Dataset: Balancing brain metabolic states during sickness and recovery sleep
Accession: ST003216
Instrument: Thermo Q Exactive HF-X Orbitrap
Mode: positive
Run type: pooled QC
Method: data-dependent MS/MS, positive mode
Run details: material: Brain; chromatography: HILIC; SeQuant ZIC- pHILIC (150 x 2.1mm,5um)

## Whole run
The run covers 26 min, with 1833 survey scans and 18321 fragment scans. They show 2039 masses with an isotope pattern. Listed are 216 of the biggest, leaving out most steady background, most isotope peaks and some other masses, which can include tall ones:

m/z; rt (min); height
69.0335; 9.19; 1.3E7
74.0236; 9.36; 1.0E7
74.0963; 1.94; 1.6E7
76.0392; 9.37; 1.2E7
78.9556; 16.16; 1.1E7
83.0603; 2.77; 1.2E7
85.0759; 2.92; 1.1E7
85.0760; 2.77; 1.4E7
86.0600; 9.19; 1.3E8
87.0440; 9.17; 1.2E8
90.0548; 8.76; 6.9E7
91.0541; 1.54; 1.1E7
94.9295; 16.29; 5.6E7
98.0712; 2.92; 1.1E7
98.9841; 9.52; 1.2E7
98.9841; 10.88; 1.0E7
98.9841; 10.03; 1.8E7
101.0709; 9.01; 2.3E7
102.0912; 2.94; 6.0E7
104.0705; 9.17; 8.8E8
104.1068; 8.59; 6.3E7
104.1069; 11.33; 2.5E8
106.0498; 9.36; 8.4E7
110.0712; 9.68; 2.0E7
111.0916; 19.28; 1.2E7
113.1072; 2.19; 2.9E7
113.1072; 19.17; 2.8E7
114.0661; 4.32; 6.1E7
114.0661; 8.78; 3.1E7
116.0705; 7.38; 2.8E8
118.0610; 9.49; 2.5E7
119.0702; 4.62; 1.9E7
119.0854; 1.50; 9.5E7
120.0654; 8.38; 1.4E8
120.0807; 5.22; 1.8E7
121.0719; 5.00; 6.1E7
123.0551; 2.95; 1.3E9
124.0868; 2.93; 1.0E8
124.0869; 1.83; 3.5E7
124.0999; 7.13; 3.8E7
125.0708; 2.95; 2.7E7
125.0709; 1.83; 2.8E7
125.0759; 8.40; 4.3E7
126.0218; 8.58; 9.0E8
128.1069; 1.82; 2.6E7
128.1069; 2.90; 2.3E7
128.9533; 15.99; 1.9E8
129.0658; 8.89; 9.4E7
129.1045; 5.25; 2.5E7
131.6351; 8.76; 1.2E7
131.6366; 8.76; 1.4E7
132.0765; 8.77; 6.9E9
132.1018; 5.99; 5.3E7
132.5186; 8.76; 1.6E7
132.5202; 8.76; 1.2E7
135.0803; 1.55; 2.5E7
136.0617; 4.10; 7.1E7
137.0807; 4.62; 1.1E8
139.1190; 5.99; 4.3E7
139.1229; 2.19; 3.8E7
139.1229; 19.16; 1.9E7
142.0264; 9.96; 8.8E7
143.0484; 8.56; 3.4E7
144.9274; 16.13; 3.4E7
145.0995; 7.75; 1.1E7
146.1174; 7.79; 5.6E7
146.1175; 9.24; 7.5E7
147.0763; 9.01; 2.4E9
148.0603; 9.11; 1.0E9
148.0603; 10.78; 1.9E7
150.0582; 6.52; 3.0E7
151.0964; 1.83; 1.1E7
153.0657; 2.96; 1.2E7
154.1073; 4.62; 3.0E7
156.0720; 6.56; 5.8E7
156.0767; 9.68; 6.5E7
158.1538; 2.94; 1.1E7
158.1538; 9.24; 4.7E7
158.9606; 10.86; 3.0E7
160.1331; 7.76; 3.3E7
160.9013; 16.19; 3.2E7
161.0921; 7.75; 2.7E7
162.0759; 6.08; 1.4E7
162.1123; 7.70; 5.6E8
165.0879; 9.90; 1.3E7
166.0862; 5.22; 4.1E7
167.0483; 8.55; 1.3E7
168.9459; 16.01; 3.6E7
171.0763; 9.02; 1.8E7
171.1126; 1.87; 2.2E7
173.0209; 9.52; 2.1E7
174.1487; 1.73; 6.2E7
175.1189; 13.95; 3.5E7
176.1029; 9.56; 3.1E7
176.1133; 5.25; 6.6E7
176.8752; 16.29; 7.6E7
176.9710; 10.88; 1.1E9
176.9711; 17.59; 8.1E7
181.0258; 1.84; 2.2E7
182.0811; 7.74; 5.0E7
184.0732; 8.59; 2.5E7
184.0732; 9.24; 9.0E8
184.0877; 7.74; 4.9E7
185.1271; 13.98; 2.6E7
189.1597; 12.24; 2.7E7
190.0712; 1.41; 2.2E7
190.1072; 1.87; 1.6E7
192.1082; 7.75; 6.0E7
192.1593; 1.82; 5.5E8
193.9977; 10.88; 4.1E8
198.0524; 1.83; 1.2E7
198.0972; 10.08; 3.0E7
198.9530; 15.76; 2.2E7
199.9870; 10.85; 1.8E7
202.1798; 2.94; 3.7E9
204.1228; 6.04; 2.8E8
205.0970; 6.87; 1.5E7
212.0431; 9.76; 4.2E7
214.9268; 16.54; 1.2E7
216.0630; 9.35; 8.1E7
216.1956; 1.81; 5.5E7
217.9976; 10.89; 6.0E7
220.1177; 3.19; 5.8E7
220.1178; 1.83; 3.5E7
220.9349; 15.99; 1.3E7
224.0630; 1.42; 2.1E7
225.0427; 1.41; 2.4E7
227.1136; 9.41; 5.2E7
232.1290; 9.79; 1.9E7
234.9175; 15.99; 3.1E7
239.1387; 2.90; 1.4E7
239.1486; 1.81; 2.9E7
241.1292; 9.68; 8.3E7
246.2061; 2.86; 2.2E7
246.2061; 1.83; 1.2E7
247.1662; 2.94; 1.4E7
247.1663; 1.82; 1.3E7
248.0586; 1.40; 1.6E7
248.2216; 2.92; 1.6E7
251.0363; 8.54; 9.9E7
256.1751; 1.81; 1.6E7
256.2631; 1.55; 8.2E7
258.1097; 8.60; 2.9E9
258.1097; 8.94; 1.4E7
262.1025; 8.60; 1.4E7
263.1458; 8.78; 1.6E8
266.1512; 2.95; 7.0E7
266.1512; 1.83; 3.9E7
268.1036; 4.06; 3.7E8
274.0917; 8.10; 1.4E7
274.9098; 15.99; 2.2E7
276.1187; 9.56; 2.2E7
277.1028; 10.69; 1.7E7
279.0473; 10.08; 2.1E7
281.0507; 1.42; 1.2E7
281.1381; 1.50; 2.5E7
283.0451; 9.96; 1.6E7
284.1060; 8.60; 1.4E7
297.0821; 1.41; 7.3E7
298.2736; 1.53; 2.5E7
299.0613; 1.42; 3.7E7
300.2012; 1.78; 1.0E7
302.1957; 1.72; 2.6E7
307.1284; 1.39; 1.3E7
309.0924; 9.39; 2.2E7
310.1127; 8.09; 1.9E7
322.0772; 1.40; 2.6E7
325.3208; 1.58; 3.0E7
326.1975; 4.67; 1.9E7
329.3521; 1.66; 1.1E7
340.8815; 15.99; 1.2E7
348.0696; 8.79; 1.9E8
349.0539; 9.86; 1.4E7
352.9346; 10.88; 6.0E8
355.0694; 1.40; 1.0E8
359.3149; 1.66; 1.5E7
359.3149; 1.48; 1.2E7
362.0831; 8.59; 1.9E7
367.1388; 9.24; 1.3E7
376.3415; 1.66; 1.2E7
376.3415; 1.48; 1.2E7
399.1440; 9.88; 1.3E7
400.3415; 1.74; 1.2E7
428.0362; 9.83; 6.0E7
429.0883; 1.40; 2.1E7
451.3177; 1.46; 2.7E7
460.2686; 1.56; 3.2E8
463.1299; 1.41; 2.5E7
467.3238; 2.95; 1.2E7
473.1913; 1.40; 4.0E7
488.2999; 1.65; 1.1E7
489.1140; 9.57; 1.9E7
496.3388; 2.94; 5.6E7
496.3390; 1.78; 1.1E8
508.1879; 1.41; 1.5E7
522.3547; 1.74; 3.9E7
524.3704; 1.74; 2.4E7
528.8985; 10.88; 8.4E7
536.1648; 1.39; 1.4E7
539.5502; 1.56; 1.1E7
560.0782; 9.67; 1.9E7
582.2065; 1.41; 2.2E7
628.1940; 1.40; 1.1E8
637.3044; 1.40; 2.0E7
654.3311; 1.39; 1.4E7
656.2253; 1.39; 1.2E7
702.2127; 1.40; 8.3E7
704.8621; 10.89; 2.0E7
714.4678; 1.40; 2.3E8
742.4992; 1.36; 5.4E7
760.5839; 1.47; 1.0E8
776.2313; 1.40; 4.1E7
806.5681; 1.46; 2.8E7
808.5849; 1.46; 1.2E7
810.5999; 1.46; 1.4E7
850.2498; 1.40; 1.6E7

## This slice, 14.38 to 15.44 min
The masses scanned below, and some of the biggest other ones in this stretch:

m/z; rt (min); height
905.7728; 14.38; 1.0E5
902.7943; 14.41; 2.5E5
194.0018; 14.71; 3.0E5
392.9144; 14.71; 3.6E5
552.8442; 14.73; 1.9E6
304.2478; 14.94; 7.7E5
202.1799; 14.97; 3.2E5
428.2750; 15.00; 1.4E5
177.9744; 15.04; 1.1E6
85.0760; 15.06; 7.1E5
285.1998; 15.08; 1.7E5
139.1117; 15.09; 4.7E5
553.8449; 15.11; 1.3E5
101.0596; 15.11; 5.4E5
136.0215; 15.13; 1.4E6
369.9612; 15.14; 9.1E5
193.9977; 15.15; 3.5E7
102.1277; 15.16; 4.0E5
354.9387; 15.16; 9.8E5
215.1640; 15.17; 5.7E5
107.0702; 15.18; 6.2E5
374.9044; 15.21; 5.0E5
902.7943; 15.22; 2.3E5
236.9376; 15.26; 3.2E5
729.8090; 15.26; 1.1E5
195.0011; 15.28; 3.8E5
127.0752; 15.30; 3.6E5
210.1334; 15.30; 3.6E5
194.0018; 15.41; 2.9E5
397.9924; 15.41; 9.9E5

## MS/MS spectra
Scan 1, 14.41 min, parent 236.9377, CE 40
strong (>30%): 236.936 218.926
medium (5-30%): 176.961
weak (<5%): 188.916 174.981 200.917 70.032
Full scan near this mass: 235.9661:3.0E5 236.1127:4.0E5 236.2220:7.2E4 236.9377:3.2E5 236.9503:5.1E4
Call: Likely inorganic or metal-containing ion.

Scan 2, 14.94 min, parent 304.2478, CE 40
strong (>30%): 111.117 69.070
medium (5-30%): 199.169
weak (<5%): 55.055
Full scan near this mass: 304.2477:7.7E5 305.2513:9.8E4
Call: [M+NH4]+ of C16H30O4: 2,2,4-Trimethyl-1,3-pentadienol diisobutyrate, CC(C)C(=O)OCC(C)(C)C(OC(=O)C(C)C)C(C)C, or an isomer much like it. Likely class: Carboxylic acids and derivatives.
Peak formulas, by exact mass: 199.169 C12H23O2+; 111.117 C8H15+; 69.070 C5H9+; 55.055 C4H7+
Ranked candidates for C16H30O4 [M+NH4]+: 2,2,4-Trimethyl-1,3-pentadienol diisobutyrate, CC(C)C(=O)OCC(C)(C)C(OC(=O)C(C)C)C(C)C: 0.45; not listed: 0.55

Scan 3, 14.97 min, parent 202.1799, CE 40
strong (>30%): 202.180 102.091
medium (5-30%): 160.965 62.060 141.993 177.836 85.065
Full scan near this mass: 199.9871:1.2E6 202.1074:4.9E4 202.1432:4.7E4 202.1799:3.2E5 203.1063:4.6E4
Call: Likely formula C11H23NO2 ([M+H]+, ion C11H24NO2+). Likely class: Piperidines.
Peak formulas, by exact mass: 202.180 C11H24NO2+ precursor; 102.091 C5H12NO+; 85.065 C5H9O+; 62.060 C2H8NO+
Ranked candidates for C11H23NO2 [M+H]+: 4-Hydroxy-1-(2-hydroxyethyl)-2,2,6,6-tetramethylpiperidine, CC1(C)CC(O)CC(C)(C)N1CCO: 0.37; 1-(2-hydroxyethyl)-2,2,5,6-tetramethylpiperidin-4-ol, CC1C(O)CC(C)(C)N(CCO)C1C: 0.04; 1-(2-hydroxyethyl)-2,2,5,5-tetramethylpiperidin-4-ol, CC1(C)CN(CCO)C(C)(C)CC1O: 0.04; not listed: 0.55

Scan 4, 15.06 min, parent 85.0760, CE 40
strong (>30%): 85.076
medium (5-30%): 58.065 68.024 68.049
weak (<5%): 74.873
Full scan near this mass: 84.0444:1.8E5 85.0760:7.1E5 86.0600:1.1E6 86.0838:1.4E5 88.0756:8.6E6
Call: Composition C4H9N2+; not identified further.
Peak formulas, by exact mass: 85.076 C4H9N2+ precursor; 68.049 C4H6N+ (loss of NH3); 58.065 C3H8N+ (loss of HCN)

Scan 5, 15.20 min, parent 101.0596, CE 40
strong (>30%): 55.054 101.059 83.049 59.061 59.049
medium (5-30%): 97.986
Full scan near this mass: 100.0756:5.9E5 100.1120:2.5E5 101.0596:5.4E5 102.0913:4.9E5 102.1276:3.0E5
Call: Likely formula C5H8O2 ([M+H]+, ion C5H9O2+).
Peak formulas, by exact mass: 101.059 C5H9O2+ precursor; 83.049 C5H7O+ (loss of H2O); 59.049 C3H7O+ (loss of C2H2O); 55.054 C4H7+ (loss of CH2O2)
Ranked candidates for C5H8O2 [M+H]+: 5-valerolactone, O=C1CCCCO1: 0.14; 4-pentenoic acid, C=CCCC(=O)O: 0.08; Gamma-Valerolactone, CC1CCC(=O)O1: 0.06; Tiglic acid, CC=C(C)C(=O)O: 0.04; Acetylacetone, CC(=O)CC(C)=O: 0.03; not listed: 0.65

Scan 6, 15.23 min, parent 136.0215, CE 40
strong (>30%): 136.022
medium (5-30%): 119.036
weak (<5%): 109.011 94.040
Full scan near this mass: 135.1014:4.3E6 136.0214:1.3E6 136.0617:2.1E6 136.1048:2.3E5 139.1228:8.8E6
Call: Tentative composition C7H6NS+. The spectrum may be mixed.

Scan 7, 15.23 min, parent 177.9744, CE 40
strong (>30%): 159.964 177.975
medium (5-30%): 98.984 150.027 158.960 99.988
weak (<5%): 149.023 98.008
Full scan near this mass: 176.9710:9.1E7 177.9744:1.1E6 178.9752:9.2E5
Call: Composition CH7O6P2+; not identified further. The selected precursor is its M+1 isotope peak.

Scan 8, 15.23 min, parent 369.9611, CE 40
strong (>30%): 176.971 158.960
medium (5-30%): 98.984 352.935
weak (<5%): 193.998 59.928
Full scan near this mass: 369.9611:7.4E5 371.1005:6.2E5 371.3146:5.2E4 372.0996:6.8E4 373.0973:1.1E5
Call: Likely inorganic or metal-containing ion.

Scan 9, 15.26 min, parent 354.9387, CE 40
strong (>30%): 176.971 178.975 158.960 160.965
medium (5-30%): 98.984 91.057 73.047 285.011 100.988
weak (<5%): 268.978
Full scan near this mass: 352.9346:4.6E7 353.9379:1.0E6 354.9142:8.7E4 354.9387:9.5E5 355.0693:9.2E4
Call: Likely inorganic or metal-containing ion.

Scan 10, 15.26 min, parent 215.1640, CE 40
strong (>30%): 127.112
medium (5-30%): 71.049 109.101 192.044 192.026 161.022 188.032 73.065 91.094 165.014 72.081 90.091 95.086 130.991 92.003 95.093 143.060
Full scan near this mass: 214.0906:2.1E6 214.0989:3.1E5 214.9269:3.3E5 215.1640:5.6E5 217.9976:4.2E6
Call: Likely formula C12H22O3 ([M+H]+, ion C12H23O3+). A better scan would help confirm this.
Peak formulas, by exact mass: 127.112 C8H15O+ (loss of C4H8O2); 109.101 C8H13+; 95.086 C7H11+; 73.065 C4H9O+; 71.049 C4H7O+

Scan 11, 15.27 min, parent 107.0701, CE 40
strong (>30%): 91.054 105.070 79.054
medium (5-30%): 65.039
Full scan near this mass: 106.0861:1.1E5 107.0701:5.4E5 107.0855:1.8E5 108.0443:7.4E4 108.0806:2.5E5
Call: Composition C4H11O3+; not identified further. A better scan would help confirm this. Some main peaks are unassigned, so the spectrum may be mixed.

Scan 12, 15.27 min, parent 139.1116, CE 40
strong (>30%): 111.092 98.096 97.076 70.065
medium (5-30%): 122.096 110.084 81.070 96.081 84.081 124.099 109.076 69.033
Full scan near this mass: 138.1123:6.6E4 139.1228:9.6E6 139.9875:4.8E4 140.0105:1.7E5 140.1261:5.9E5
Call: By mass alone: 111.092 C6H11N2+, 109.076 C6H9N2+, 98.096 C6H12N+, 97.076 C5H9N2+, 96.081 C6H10N+, 84.081 C5H10N+, 81.070 C6H9+, 70.065 C4H8N+, 69.033 C4H5O+. Possible markers: 70.065 (proline immonium). The spectrum may be mixed.

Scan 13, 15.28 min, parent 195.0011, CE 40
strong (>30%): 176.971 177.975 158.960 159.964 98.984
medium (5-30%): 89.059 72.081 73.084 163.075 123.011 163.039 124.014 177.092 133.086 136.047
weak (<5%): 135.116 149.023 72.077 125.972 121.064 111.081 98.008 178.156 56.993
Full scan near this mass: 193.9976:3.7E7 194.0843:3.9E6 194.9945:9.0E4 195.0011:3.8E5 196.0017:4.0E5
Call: Composition CH10NO6P2+; not identified further. The selected precursor is its M+1 isotope peak. The spectrum may be mixed.

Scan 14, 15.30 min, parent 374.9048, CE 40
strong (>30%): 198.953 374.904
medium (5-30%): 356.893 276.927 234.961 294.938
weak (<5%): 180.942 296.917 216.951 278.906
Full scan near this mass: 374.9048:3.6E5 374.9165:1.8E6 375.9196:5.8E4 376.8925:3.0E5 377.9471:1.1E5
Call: Likely inorganic or metal-containing ion. The spectrum may be mixed.

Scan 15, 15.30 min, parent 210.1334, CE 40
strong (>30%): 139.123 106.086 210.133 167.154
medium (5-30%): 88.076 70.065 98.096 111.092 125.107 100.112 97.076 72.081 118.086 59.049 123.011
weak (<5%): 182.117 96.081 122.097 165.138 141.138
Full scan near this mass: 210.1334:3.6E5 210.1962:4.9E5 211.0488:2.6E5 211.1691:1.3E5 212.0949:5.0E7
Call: Tentative composition C8H20NO5+. This spectrum alone may not be enough to confirm it. The spectrum may be mixed.

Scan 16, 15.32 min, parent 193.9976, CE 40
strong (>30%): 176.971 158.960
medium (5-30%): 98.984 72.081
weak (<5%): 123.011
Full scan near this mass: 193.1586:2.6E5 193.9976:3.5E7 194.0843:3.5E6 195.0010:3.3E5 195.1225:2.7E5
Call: Likely Medronic acid, O=P(O)(O)CP(=O)(O)O (CH6O6P2, [M+NH4]+).
Peak formulas, by exact mass: 176.971 CH7O6P2+ (loss of NH3); 158.960 CH5O5P2+ (loss of H2O + NH3)
Ranked candidates for CH6O6P2 [M+NH4]+: Medronic acid, O=P(O)(O)CP(=O)(O)O: 0.80; not listed: 0.20

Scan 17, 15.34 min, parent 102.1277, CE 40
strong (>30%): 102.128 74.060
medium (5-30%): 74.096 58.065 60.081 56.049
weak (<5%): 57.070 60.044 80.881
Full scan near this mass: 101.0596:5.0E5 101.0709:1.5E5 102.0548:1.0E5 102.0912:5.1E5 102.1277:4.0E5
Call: Likely formula C6H15N ([M+H]+, ion C6H16N+). The spectrum may be mixed.

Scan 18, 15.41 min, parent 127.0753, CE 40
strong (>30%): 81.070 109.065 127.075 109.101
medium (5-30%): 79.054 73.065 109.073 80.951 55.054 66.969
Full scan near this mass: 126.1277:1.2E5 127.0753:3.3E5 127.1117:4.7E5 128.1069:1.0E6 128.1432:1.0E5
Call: Likely formula C7H10O2 ([M+H]+, ion C7H11O2+).
Peak formulas, by exact mass: 127.075 C7H11O2+ precursor; 109.065 C7H9O+ (loss of H2O); 81.070 C6H9+ (loss of CH2O2); 79.054 C6H7+ (loss of CH4O2); 73.065 C4H9O+ (loss of C3H2O); 55.054 C4H7+ (loss of C3H4O2)

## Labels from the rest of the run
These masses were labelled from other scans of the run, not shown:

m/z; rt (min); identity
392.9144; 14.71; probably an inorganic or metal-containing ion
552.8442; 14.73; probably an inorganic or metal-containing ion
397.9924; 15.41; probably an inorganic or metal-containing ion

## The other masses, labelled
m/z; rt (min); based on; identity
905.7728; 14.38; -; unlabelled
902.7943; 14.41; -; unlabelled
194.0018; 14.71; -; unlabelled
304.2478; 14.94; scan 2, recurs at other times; 2,2,4-Trimethyl-1,3-pentadienol diisobutyrate or an isomer, C16H30O4 [M+NH4]+, usually a lab contaminant (perhaps background, or a peak's tail)
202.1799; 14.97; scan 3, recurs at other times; probably C11H23NO2 [M+H]+ (perhaps background, or a peak's tail)
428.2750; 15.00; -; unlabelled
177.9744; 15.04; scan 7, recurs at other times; perhaps an isotope peak of CH7O6P2+ (perhaps background, or a peak's tail)
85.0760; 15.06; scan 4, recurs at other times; C4H9N2+ (perhaps background, or a peak's tail)
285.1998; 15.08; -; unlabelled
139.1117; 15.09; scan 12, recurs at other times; unlabelled (perhaps background, or a peak's tail)
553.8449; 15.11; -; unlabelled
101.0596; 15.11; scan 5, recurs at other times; probably C5H8O2 [M+H]+ (perhaps background, or a peak's tail)
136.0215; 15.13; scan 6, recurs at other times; tentatively C7H6NS+ (the spectrum may be mixed) (perhaps background, or a peak's tail)
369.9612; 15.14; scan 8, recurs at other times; probably an inorganic or metal-containing ion (perhaps background, or a peak's tail)
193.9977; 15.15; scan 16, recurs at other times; likely Medronic acid, CH6O6P2 [M+NH4]+ (perhaps background, or a peak's tail)
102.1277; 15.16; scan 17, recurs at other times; probably C6H15N [M+H]+ (the spectrum may be mixed) (perhaps background, or a peak's tail)
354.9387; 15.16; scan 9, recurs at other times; probably an inorganic or metal-containing ion (perhaps background, or a peak's tail)
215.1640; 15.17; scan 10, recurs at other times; probably C12H22O3 [M+H]+ (perhaps background, or a peak's tail)
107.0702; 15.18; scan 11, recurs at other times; probably C4H11O3+ (the spectrum may be mixed) (perhaps background, or a peak's tail)
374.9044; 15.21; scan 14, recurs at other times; probably an inorganic or metal-containing ion (perhaps background, or a peak's tail)
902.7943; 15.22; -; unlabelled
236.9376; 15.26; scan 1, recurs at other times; probably an inorganic or metal-containing ion (perhaps background, or a peak's tail)
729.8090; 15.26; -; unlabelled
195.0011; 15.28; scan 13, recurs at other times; perhaps an isotope peak of CH10NO6P2+ (perhaps background, or a peak's tail)
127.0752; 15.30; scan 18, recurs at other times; probably C7H10O2 [M+H]+ (perhaps background, or a peak's tail)
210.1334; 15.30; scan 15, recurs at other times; tentatively C8H20NO5+ (the spectrum may be mixed) (perhaps background, or a peak's tail)
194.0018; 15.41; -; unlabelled